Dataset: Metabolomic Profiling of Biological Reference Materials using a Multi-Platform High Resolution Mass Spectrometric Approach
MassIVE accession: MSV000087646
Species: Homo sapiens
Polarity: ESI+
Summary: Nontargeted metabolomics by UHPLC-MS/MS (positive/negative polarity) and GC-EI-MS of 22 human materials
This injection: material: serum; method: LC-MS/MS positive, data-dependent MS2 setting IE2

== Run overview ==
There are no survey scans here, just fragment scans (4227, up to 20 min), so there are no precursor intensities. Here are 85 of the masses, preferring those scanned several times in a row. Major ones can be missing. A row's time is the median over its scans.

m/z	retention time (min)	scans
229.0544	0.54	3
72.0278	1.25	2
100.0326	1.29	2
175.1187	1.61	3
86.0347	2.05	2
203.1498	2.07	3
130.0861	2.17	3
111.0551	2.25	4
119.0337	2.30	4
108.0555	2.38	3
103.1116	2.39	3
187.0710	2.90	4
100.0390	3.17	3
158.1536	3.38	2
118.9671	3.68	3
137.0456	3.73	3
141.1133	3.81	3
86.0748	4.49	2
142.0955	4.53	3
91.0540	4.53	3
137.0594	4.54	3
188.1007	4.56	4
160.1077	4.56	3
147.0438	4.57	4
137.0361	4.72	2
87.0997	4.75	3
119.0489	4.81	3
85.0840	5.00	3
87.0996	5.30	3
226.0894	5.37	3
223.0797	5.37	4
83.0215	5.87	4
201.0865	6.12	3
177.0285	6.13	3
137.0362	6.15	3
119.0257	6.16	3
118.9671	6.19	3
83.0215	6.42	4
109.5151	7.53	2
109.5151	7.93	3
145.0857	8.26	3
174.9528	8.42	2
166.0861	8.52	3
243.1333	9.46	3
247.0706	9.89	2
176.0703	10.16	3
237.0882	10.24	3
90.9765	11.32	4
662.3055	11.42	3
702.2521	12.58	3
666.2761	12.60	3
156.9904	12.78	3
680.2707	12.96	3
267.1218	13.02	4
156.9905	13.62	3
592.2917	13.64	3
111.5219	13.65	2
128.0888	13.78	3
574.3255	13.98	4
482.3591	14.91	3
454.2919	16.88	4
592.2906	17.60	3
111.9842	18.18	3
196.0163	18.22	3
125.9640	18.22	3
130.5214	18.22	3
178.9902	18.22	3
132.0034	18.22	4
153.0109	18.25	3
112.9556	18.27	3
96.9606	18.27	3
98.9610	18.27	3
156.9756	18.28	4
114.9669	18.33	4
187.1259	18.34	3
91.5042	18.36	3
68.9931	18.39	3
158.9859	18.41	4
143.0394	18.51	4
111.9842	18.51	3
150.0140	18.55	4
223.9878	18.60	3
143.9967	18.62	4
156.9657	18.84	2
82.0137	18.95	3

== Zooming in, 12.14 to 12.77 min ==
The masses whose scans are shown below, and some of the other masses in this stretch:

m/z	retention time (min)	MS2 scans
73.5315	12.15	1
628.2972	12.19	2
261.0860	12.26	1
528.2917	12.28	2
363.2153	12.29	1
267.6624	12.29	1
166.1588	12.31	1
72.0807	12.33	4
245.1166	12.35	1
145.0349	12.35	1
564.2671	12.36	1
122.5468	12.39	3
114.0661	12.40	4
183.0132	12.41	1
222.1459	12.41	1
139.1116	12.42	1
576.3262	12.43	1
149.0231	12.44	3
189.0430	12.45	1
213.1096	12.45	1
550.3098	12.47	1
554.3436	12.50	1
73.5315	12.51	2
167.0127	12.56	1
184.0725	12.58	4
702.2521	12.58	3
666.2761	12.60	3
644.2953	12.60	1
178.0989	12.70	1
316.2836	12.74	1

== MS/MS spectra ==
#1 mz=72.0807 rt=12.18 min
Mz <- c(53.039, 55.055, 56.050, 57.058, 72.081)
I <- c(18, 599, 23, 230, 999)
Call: C4H10N+; most likely C4H9N as [M+H]+. No structure assigned. Estimated probability 0.92.
Candidates, with the chance of each: Pyrrolidine, C1CCNC1 as [M+H]+ (0.38); 1-amino-2-methylpropan-2-ol, CC(C)(O)CN as [M+H-H2O]+ (0.05); not listed (0.57)
Annotated peaks: 55.055: C4H7+; 72.081: C4H10N+ precursor

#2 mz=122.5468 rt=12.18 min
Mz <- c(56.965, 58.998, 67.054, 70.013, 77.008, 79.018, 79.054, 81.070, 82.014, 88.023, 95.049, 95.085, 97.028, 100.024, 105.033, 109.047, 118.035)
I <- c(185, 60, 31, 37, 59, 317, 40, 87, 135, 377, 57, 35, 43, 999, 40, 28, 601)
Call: No confident formula. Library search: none.

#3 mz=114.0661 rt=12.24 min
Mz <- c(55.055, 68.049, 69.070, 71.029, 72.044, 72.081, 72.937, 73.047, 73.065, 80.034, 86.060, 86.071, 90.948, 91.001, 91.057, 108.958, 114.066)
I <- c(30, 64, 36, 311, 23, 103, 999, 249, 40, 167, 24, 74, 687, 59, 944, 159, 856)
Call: Tentative composition C4H8N3O+. The call may need more than this one scan. Much of the strong signal is not assigned to this ion.

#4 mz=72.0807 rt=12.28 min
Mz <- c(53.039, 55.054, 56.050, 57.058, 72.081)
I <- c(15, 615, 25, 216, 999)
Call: C4H10N+; most likely C4H9N as [M+H]+. No structure assigned. Estimated probability 0.92.
Candidates, with the chance of each: Pyrrolidine, C1CCNC1 as [M+H]+ (0.38); 1-amino-2-methylpropan-2-ol, CC(C)(O)CN as [M+H-H2O]+ (0.05); not listed (0.57)
Annotated peaks: 55.054: C4H7+; 56.050: C3H6N+; 72.081: C4H10N+ precursor

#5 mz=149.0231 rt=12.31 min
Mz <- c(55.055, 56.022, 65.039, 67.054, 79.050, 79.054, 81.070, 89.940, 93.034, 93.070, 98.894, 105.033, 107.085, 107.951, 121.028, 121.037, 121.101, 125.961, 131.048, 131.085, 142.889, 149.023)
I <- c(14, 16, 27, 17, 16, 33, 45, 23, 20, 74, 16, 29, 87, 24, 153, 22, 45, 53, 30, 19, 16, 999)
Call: Composition C8H5O3+; not identified further. This scan alone may not settle the call.

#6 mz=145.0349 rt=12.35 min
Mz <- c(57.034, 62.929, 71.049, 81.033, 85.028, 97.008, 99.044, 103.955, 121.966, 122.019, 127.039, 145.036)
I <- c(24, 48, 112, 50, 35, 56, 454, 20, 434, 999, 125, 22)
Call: Fragments with one fitting formula: 99.044 C5H7O2+, 71.049 C4H7O+. No confident formula. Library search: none.

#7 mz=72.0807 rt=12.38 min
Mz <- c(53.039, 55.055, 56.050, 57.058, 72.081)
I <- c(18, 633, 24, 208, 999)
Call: Composition C4H10N+; not identified further. Estimated probability 1.00.
Annotated peaks: 55.055: C4H7+; 72.081: C4H10N+ precursor

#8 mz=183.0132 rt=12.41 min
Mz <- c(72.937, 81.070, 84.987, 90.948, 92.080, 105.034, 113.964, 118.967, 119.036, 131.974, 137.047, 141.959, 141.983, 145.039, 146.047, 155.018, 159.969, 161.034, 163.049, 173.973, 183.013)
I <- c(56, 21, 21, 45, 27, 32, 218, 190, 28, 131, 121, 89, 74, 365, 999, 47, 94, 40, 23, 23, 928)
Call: Reads as calcium adduct ion (CaC5H9N3S+). Estimated probability 0.53.

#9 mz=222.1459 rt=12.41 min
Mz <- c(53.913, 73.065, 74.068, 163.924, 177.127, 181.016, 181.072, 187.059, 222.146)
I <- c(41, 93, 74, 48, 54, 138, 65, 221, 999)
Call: Tentative composition C11H21NNaO2+. Another ion of the same compound would help confirm this.

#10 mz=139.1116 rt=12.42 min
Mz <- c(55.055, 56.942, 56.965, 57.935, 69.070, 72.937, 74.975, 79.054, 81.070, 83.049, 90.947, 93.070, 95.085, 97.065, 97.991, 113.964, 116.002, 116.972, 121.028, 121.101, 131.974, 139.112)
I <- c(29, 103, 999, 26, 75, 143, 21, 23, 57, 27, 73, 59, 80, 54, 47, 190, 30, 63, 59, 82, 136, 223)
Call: Composition C9H15O+; not identified further. Much of the strong signal is not assigned to this ion.

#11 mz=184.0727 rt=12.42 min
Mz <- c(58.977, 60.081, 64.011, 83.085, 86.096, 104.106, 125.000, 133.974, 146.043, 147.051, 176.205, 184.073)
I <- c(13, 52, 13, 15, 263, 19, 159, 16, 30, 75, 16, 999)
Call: [M]+ of C5H15NO4P: Phosphocholine, C[N+](C)(C)CCOP(=O)([O-])O. Estimated probability 0.93.
Candidates for C5H14NO4P [M]+, with the chance of each: Phosphocholine, C[N+](C)(C)CCOP(=O)([O-])O (0.93); not listed (0.07)
Annotated peaks: 60.081: C3H10N+ protonated trimethylamine; 86.096: C5H12N+; 104.106: C5H14NO+ choline; 125.000: C2H6O4P+; 184.073: C5H15NO4P+ precursor

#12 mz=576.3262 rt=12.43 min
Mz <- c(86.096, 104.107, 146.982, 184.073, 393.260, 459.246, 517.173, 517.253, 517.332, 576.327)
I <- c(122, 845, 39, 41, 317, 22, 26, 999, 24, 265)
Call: C26H52NNaO9P+; most likely C26H52NO9P as [M+Na]+. No structure assigned. Estimated probability 0.98.
Candidates for C26H52NO9P [M+Na]+, with the chance of each: CC(=O)OC(COCCCCCCCCCCCCCCCC(=O)O)COP(=O)([O-])OCC[N+](C)(C)C (0.06); not listed (0.94)
Annotated peaks: 86.096: C5H12N+; 104.107: C5H14NO+; 393.260: C21H38NaO5+; 517.253: C23H43NaO9P+; 576.327: C26H52NNaO9P+ precursor

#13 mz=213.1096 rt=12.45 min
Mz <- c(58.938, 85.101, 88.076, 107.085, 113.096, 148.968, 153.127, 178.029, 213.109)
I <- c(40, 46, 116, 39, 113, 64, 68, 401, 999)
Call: Fragments with one fitting formula: 113.096 C7H13O+, 107.085 C8H11+, 88.076 C4H10NO+, 85.101 C6H13+. No confident formula. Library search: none.

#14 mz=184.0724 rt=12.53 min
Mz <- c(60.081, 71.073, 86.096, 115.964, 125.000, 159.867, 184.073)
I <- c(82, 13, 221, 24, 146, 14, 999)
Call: Composition C5H15NO4P+; not identified further. Possibly formed in the source. Estimated probability 1.00.
Annotated peaks: 60.081: C3H10N+; 86.096: C5H12N+; 125.000: C2H6O4P+; 184.073: C5H15NO4P+ precursor

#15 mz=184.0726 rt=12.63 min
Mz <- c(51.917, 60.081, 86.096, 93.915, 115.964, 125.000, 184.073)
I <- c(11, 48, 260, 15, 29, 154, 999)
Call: [M]+ of C5H15NO4P: Phosphocholine, C[N+](C)(C)CCOP(=O)([O-])O. Estimated probability 0.95.
Candidates for C5H14NO4P [M]+, with the chance of each: Phosphocholine, C[N+](C)(C)CCOP(=O)([O-])O (0.95); not listed (0.05)
Annotated peaks: 60.081: C3H10N+ protonated trimethylamine; 86.096: C5H12N+; 125.000: C2H6O4P+; 184.073: C5H15NO4P+ precursor

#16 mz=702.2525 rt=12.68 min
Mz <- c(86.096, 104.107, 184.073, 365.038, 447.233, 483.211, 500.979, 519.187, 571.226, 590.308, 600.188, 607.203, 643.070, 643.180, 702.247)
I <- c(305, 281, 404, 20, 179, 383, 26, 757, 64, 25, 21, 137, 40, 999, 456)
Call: Neutral losses: C3H9N to 643.180. Fragments with one fitting formula: 104.107 C5H14NO+, 86.096 C5H12N+. Possible markers: 104.107 (choline). No confident formula. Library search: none.

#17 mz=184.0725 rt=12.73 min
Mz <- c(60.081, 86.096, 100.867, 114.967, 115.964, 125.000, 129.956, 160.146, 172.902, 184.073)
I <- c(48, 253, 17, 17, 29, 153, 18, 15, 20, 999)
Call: [M]+ of C5H15NO4P: Phosphocholine, C[N+](C)(C)CCOP(=O)([O-])O. Estimated probability 0.93.
Candidates for C5H14NO4P [M]+, with the chance of each: Phosphocholine, C[N+](C)(C)CCOP(=O)([O-])O (0.93); not listed (0.07)
Annotated peaks: 60.081: C3H10N+ protonated trimethylamine; 86.096: C5H12N+; 125.000: C2H6O4P+; 184.073: C5H15NO4P+ precursor

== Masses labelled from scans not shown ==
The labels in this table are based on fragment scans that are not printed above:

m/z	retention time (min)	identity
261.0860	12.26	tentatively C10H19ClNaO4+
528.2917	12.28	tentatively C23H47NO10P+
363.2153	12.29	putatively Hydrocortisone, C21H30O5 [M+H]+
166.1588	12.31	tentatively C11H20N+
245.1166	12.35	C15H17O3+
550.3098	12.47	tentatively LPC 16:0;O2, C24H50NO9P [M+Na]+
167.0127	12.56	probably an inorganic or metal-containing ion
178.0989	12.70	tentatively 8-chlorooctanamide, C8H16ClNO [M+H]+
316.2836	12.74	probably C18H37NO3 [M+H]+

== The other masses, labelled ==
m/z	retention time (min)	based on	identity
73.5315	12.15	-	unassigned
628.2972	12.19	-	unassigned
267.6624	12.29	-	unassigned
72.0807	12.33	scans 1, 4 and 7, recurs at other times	probably C4H9N [M+H]+ (perhaps background, or a peak's tail)
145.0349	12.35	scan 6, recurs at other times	unassigned (perhaps background, or a peak's tail)
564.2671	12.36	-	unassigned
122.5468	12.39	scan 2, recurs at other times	unassigned (perhaps background, or a peak's tail)
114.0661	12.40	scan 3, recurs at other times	tentatively C4H8N3O+ (the spectrum may be mixed) (perhaps background, or a peak's tail)
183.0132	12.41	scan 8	probably a calcium adduct ion
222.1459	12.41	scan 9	tentatively C11H21NNaO2+
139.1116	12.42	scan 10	probably C9H15O+ (the spectrum may be mixed)
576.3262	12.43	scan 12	probably C26H52NO9P [M+Na]+
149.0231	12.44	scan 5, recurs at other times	probably C8H5O3+ (perhaps background, or a peak's tail)
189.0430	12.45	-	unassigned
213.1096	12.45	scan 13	unassigned
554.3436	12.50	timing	probably [M+H]+ of the molecule that gives 576.3262 (C26H52NO9P)
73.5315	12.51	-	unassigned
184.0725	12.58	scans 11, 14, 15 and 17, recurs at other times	Phosphocholine, C5H15NO4P [M]+ (perhaps background, or a peak's tail)
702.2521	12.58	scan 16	unassigned
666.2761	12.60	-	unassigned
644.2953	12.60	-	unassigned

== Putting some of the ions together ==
- At 12.43 min, 2 masses probably come from one molecule, C26H52NO9P: 576.3262 [M+Na]+ and 554.3436 [M+H]+.